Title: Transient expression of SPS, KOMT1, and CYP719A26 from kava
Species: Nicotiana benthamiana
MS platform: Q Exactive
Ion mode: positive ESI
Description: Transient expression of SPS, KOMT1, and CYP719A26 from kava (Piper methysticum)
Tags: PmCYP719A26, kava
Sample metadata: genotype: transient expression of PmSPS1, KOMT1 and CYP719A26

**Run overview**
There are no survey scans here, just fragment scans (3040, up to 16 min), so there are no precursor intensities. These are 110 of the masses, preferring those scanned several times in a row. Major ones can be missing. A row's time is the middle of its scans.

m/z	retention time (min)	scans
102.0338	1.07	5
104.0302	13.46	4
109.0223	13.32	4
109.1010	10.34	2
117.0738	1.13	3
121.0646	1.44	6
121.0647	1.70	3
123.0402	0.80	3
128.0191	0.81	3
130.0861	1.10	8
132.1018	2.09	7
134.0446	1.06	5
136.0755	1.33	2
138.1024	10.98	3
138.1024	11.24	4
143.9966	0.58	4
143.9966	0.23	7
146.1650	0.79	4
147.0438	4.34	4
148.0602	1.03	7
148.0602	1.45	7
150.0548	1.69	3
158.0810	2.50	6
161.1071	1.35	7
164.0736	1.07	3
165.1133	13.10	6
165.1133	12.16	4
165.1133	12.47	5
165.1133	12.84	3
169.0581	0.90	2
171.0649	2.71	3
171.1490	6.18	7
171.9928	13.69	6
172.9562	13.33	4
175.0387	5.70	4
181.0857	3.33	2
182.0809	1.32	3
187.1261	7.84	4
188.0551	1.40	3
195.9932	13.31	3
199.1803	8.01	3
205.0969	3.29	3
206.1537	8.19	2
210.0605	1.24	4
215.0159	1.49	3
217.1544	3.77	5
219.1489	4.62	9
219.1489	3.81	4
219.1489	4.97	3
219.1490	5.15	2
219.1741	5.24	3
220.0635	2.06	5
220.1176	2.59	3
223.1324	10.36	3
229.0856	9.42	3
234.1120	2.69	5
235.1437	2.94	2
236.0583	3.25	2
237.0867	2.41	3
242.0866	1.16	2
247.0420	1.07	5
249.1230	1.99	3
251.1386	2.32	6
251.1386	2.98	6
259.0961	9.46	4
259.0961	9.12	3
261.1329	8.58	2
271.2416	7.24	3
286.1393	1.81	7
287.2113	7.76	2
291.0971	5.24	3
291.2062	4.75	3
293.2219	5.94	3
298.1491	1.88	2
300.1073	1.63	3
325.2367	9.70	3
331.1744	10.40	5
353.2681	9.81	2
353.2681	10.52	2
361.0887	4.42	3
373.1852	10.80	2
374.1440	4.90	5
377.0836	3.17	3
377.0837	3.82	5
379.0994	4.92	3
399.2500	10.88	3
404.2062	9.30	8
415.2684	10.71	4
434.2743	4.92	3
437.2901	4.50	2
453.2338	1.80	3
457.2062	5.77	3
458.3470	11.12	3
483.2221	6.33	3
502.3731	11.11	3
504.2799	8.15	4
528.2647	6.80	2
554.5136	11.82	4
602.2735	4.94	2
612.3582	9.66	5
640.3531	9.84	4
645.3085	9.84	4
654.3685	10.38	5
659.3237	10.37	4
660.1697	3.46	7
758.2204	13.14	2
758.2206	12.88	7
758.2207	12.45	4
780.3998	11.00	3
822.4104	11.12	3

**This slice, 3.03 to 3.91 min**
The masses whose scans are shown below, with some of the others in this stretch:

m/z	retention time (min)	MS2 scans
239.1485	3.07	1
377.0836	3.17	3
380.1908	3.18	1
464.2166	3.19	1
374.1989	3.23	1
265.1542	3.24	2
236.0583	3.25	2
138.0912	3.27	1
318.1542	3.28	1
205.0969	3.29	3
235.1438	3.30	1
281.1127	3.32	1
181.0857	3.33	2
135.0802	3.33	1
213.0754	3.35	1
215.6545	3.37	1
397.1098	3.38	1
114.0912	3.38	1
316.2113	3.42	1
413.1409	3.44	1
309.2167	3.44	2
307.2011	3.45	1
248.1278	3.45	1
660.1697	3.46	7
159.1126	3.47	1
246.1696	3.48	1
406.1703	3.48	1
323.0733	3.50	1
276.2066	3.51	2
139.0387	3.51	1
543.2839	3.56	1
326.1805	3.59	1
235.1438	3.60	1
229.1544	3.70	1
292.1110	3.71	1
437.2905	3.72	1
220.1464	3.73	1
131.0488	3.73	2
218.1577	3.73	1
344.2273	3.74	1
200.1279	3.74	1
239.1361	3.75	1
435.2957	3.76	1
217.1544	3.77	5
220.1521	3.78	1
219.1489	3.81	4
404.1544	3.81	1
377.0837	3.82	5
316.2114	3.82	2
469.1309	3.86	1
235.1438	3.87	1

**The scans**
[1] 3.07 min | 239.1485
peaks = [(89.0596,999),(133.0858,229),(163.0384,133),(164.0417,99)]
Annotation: Likely pentaethylene glycol, OCCOCCOCCOCCOCCO (C10H22O6, [M+H]+). Estimated probability 0.87. Likely class: Organooxygen compounds.
Fragment ions: 89.0596 = C4H9O2+ (piece *CCOCCO) | 133.0858 = C6H13O3+ (piece *CCOCCOCCO)
Ranked candidates for C10H22O6 [M+H]+: pentaethylene glycol, OCCOCCOCCOCCOCCO 87% | none of these 13%

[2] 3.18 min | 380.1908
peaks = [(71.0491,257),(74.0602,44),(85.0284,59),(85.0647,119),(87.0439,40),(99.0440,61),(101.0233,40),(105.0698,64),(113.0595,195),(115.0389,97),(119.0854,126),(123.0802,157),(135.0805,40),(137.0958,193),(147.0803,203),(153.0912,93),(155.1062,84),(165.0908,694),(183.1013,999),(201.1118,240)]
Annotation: C16H30NO9+; most likely C16H26O9 as [M+NH4]+. No structure assigned. Estimated probability 0.98.
Fragment ions: 71.0491 = C4H7O+ | 85.0284 = C4H5O2+ | 85.0647 = C5H9O+ | 87.0439 = C4H7O2+ | 99.0440 = C5H7O2+ | 105.0698 = C8H9+ | 113.0595 = C6H9O2+ | 115.0389 = C5H7O3+ | 119.0854 = C9H11+ | 123.0802 = C8H11O+ | 137.0958 = C9H13O+ | 147.0803 = C10H11O+ | 153.0912 = C9H13O2+ | 155.1062 = C9H15O2+ | 165.0908 = C10H13O2+ | 183.1013 = C10H15O3+ | 201.1118 = C10H17O4+

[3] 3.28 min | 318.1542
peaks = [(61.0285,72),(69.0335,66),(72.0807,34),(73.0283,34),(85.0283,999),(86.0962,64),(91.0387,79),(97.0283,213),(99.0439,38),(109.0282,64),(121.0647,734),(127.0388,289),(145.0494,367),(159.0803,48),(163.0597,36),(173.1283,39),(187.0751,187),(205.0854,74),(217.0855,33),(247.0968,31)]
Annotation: Composition C14H24NO7+; not identified further. Estimated probability 1.00. Likely class: Organooxygen compounds.
Fragment ions: 61.0285 = C2H5O2+ | 69.0335 = C4H5O+ | 85.0283 = C4H5O2+ | 91.0387 = C3H7O3+ | 97.0283 = C5H5O2+ | 109.0282 = C6H5O2+ | 121.0647 = C8H9O+ | 127.0388 = C6H7O3+ | 145.0494 = C6H9O4+ | 159.0803 = C11H11O+ | 187.0751 = C12H11O2+ | 205.0854 = C12H13O3+

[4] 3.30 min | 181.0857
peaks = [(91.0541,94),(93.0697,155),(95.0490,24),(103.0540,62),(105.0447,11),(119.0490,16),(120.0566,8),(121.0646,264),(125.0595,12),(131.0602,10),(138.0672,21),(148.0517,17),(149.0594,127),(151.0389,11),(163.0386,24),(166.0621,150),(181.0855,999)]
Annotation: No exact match. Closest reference: 2,5-Dimethylresorcinol, Cc1cc(O)c(C)c(O)c1 ([M+H]+ 139.0754), shifted by +42.0106 (+C2H2O). Likely C10H12O3, observed as [M+H]+. The link is tentative.
Fragment ions: 91.0541 = C7H7+ (C3H6O3 lost) | 93.0697 = C7H9+ (C3H4O3 lost) | 95.0490 = C6H7O+ (C4H6O2 lost) | 119.0490 = C8H7O+ (C2H6O2 lost) | 121.0646 = C8H9O+ (C2H4O2 lost) | 166.0621 = C9H10O3+• | 181.0855 = C10H13O3+ precursor

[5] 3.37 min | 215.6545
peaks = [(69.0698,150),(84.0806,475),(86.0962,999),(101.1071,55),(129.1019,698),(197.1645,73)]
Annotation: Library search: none. No formula scored well.

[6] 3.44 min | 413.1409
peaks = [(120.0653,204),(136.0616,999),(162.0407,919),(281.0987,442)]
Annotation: Neutral formula C15H20N6O8 ([M+H]+); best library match N6-Threonylcarbamoyladenosine, SMILES CC(O)C(NC(=O)Nc1ncnc2c1ncn2C1OC(CO)C(O)C1O)C(=O)O. Belongs to Nucleosides, nucleotides, and analogues > Purine nucleosides.
Fragment ions: 120.0653 = C4H10NO3+ (piece *NC(C(=O)O)C(C)O) | 136.0616 = C5H6N5+ protonated adenine | 162.0407 = C6H4N5O+ | 281.0987 = C10H13N6O4+ (piece *n1cnc2c(NC(=O)NC(C(=O)O)C(C)O)ncnc21)

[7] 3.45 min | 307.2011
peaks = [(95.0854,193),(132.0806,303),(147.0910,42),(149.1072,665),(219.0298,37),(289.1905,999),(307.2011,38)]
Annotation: C17H27N2O3+; most likely C17H26N2O3 as [M+H]+. No structure assigned. Estimated probability 0.96. Likely class: Pyridines and derivatives.
Fragment ions: 95.0854 = C7H11+ | 132.0806 = C9H10N+ | 147.0910 = C9H11N2+ | 149.1072 = C9H13N2+ | 289.1905 = C17H25N2O2+ (H2O lost) | 307.2011 = C17H27N2O3+ precursor
Ranked candidates for C17H26N2O3 [M+H]+: CC(O)C(O)CCCCC(=O)N1CCCC1c1cccnc1 (in silico) 7% | O=C(CCCCCC(O)CO)N1CCCC1c1cccnc1 (in silico) 3% | none of these 90%

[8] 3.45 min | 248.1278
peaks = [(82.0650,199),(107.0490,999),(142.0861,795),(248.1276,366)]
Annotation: C14H18NO3+; most likely C14H17NO3 as [M+H]+. No structure assigned. Estimated probability 0.89.
Fragment ions: 82.0650 = C5H8N+ | 107.0490 = C7H7O+ | 142.0861 = C7H12NO2+ | 248.1276 = C14H18NO3+ precursor

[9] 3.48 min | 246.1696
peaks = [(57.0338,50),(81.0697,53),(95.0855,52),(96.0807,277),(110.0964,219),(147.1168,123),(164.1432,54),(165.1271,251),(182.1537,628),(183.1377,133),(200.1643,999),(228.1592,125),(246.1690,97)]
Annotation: Composition C12H24NO4+; not identified further. Estimated probability 1.00. Likely class: Carboxylic acids and derivatives.
Fragment ions: 57.0338 = C3H5O+ | 81.0697 = C6H9+ | 95.0855 = C7H11+ | 96.0807 = C6H10N+ | 110.0964 = C7H12N+ | 147.1168 = C11H15+ | 164.1432 = C11H18N+ | 165.1271 = C11H17O+ | 182.1537 = C11H20NO+ (CH2O2 + H2O lost) | 183.1377 = C11H19O2+ (CH5NO2 lost) | 200.1643 = C11H22NO2+ (CH2O2 lost) | 228.1592 = C12H22NO3+ (H2O lost) | 246.1690 = C12H24NO4+ precursor

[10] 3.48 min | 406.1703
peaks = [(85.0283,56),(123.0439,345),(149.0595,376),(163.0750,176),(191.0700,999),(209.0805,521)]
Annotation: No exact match. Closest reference: Benzenepentanoic acid, beta-(hexopyranosyloxy)-, O=C(O)CC(CCc1ccccc1)OC1OC(CO)C(O)C(O)C1O ([M+NH4]+ 374.1809), shifted by +31.9898 (+O2). So [M+NH4]+ of C17H24O10. Probably two more oxygens; the site is not known. Treat the relationship as a lead only.
Fragment ions: 85.0283 = C4H5O2+ | 123.0439 = C7H7O2+ | 149.0595 = C9H9O2+ | 163.0750 = C10H11O2+ | 191.0700 = C11H11O3+ | 209.0805 = C11H13O4+

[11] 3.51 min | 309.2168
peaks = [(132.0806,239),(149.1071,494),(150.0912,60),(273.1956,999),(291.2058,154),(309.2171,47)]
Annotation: C17H29N2O3+; most likely C17H28N2O3 as [M+H]+. No structure assigned. Estimated probability 0.97. Likely class: Pyridines and derivatives.
Fragment ions: 132.0806 = C9H10N+ | 149.1071 = C9H13N2+ | 150.0912 = C9H12NO+ | 273.1956 = C17H25N2O+ (2 H2O lost) | 291.2058 = C17H27N2O2+ (H2O lost) | 309.2171 = C17H29N2O3+ precursor

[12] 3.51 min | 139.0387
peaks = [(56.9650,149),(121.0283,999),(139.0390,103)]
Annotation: C7H7O3+; most likely C7H6O3 as [M+H]+. No structure assigned. Estimated probability 0.97.
Fragment ions: 121.0283 = C7H5O2+ (H2O lost) | 139.0390 = C7H7O3+ precursor
Ranked candidates for C7H6O3 [M+H]+: Salicylic acid, O=C(O)c1ccccc1O 41% | 3-(furan-3-yl)prop-2-enoic acid, O=C(O)C=Cc1ccoc1 4% | 2-ethenyl-3-(oxomethylidene)cyclopropane-1-carboxylic acid, C=CC1C(=C=O)C1C(=O)O 3% | none of these 52%

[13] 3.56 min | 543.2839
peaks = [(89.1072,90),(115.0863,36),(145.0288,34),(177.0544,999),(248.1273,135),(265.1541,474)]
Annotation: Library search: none. Formula candidates: C33H39N2O5+, score 0.15. By mass alone: 89.1072 C4H13N2+.

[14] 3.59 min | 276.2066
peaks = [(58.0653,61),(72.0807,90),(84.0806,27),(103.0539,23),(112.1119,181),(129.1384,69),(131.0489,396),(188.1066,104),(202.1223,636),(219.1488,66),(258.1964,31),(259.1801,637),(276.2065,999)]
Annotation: C16H26N3O+; most likely C16H25N3O as [M+H]+. No structure assigned. Estimated probability 1.00. Likely class: Benzene and substituted derivatives.
Fragment ions: 58.0653 = C3H8N+ | 72.0807 = C4H10N+ | 84.0806 = C5H10N+ | 112.1119 = C7H14N+ | 129.1384 = C7H17N2+ | 131.0489 = C9H7O+ | 188.1066 = C12H14NO+ (C4H12N2 lost) | 202.1223 = C13H16NO+ (C3H10N2 lost) | 219.1488 = C13H19N2O+ (C3H7N lost) | 258.1964 = C16H24N3+ (H2O lost) | 259.1801 = C16H23N2O+ (NH3 lost) | 276.2065 = C16H26N3O+ precursor
Ranked candidates for C16H25N3O [M+H]+: N-[4-(3-aminopropylamino)butyl]-3-phenylprop-2-enamide, NCCCNCCCCNC(=O)C=Cc1ccccc1 (in silico) 22% | none of these 78%

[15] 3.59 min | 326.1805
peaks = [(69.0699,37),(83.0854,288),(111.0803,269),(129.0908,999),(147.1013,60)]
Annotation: Composition C13H28NO8+; not identified further. Estimated probability 1.00. Likely class: Fatty Acyls.
Fragment ions: 83.0854 = C6H11+ | 111.0803 = C7H11O+ | 129.0908 = C7H13O2+ | 147.1013 = C7H15O3+

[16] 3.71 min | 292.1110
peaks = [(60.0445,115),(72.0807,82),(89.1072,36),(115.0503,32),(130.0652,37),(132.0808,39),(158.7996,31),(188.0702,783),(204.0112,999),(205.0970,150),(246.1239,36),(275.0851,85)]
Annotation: Ion formula probably C14H18N3O2S+. Estimated probability 0.62.
Fragment ions: 60.0445 = C2H6NO+ | 72.0807 = C4H10N+ | 188.0702 = C11H10NO2+ | 204.0112 = C10H6NO2S+ (C4H12N2 lost) | 205.0970 = C11H13N2O2+ (C3H5NS lost) | 275.0851 = C14H15N2O2S+ (NH3 lost)

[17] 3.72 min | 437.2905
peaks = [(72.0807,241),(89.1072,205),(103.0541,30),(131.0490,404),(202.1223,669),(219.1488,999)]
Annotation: Composition C26H37N4O2+; not identified further. Estimated probability 0.98.
Fragment ions: 72.0807 = C4H10N+ | 89.1072 = C4H13N2+ | 131.0490 = C9H7O+ | 202.1223 = C13H16NO+ | 219.1488 = C13H19N2O+

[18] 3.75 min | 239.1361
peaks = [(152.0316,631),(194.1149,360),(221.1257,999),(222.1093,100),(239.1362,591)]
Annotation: C10H20N2NaO3+; most likely C10H20N2O3 as [M+Na]+. No structure assigned. Estimated probability 0.99. Likely class: Carboxylic acids and derivatives.
Fragment ions: 152.0316 = C5H7NNaO3+ (C5H13N lost) | 194.1149 = C9H17NNaO2+ (CH3NO lost) | 221.1257 = C10H18N2NaO2+ (H2O lost) | 222.1093 = C10H17NNaO3+ (NH3 lost) | 239.1362 = C10H20N2NaO3+ precursor
Ranked candidates for C10H20N2O3 [M+Na]+: 5-amino-5-oxo-2-(pentylamino)pentanoic acid, CCCCCNC(CCC(N)=O)C(=O)O 5% | 5-amino-2-(3-methylbutylamino)-5-oxopentanoic acid, CC(C)CCNC(CCC(N)=O)C(=O)O 3% | 5-amino-5-oxo-2-(pentan-2-ylamino)pentanoic acid, CCCC(C)NC(CCC(N)=O)C(=O)O 3% | none of these 89%

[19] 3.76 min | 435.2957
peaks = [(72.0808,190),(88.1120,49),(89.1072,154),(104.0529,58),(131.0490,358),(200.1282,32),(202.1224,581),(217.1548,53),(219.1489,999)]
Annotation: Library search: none. Formula candidates: C23H39N4O4+, score 0.77. Top candidate: [M+H]+ of C23H38N4O4. If C23H39N4O4+: assigned ions: 219.1489 C13H19N2O+, 217.1548 C10H21N2O3+, 202.1224 C13H16NO+, 131.0490 C9H7O+, 89.1072 C4H13N2+, 88.1120 C5H14N+, 72.0808 C4H10N+.

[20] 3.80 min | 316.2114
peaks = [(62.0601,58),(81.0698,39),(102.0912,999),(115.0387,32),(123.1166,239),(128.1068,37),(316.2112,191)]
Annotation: C16H30NO5+; most likely C16H29NO5 as [M+H]+. No structure assigned. Estimated probability 0.91. Likely class: Fatty Acyls.
Fragment ions: 62.0601 = C2H8NO+ | 102.0912 = C5H12NO+ | 123.1166 = C9H15+ | 316.2112 = C16H30NO5+ precursor
Ranked candidates for C16H29NO5 [M+H]+: COC(=O)CCC(=O)OCCN1C(C)(C)CC(O)CC1(C)C 11% | CC1(C)CC(OC(=O)CCCC(=O)O)CC(C)(C)N1CCO (in silico) 3% | COC(=O)CCC(=O)OC1CC(C)(C)N(CCO)C(C)(C)C1 (in silico) 3% | none of these 83%

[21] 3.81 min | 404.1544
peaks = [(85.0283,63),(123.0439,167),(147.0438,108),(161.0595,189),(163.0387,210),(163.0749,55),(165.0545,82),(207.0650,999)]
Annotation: C17H26NO10+; most likely C17H22O10 as [M+NH4]+. No structure assigned. Estimated probability 0.99.
Fragment ions: 85.0283 = C4H5O2+ | 123.0439 = C7H7O2+ | 147.0438 = C9H7O2+ | 161.0595 = C10H9O2+ | 163.0387 = C9H7O3+ | 163.0749 = C10H11O2+ | 165.0545 = C9H9O3+ | 207.0650 = C11H11O4+

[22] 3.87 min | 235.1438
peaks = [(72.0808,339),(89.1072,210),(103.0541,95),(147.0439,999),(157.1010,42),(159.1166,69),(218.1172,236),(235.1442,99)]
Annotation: Likely Coumaroyl putrescin, NCCCCNC(=O)C=Cc1ccc(O)cc1 (C13H18N2O2, [M+H]+). Estimated probability 0.88. Likely class: Cinnamic acids and derivatives.
Fragment ions: 72.0808 = C4H10N+ (piece *CCCCN) | 89.1072 = C4H13N2+ (piece *NCCCCN) | 103.0541 = C8H7+ | 147.0439 = C9H7O2+ coumaroyl acylium | 157.1010 = C12H13+ (CH6N2O2 lost) | 159.1166 = C12H15+ (CH4N2O2 lost) | 218.1172 = C13H16NO2+ (NH3 lost) | 235.1442 = C13H19N2O2+ precursor
Ranked candidates for C13H18N2O2 [M+H]+: Coumaroyl putrescin, NCCCCNC(=O)C=Cc1ccc(O)cc1 88% | none of these 12%

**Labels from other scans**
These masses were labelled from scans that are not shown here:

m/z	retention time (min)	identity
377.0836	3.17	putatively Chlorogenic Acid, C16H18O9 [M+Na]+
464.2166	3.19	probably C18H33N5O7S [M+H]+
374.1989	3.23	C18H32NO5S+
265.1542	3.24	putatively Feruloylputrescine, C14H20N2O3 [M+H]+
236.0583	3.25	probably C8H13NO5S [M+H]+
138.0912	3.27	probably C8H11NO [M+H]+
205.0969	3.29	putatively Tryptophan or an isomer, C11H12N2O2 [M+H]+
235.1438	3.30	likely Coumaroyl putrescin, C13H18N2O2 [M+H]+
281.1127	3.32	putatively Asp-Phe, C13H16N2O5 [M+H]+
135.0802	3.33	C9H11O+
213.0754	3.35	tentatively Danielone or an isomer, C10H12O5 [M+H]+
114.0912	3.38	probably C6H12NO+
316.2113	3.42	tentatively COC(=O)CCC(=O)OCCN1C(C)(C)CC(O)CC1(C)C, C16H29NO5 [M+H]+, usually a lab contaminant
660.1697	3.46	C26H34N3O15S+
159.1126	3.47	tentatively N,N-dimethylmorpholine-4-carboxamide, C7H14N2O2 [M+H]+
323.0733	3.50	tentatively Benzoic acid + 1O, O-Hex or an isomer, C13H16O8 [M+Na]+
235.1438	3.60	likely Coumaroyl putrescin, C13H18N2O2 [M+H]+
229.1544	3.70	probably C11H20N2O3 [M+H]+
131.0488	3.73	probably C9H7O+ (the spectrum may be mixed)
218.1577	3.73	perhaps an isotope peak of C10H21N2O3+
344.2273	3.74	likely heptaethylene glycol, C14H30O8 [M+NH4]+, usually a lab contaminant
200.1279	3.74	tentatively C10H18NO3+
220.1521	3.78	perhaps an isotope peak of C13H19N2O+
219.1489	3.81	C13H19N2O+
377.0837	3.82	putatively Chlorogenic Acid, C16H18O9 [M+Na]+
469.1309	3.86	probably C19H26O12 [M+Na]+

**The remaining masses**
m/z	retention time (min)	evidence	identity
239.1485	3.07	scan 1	likely pentaethylene glycol, C10H22O6 [M+H]+, usually a lab contaminant
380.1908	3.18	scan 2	probably C16H26O9 [M+NH4]+
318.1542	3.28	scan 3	C14H24NO7+
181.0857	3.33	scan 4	probably C10H12O3 [M+H]+
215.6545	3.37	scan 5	no label
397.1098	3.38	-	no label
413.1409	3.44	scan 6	putatively N6-Threonylcarbamoyladenosine, C15H20N6O8 [M+H]+
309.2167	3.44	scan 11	probably C17H28N2O3 [M+H]+
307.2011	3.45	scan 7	probably C17H26N2O3 [M+H]+
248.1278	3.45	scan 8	probably C14H17NO3 [M+H]+
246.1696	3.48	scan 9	C12H24NO4+
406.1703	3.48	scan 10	probably C17H24O10 [M+NH4]+
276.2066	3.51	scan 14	probably C16H25N3O [M+H]+
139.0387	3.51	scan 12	probably C7H6O3 [M+H]+
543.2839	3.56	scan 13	no label
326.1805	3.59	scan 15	C13H28NO8+
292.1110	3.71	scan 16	tentatively C14H18N3O2S+
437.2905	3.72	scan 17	C26H37N4O2+
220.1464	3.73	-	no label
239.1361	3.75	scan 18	probably C10H20N2O3 [M+Na]+
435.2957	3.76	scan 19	no label
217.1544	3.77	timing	probably [M+H]+ of the molecule that gives 239.1361 (C10H20N2O3)
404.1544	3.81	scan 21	probably C17H22O10 [M+NH4]+
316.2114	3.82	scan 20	probably C16H29NO5 [M+H]+
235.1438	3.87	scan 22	likely Coumaroyl putrescin, C13H18N2O2 [M+H]+

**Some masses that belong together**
- At 3.75 min, 2 masses probably come from one molecule, C10H20N2O3: 239.1361 [M+Na]+ and 217.1544 [M+H]+.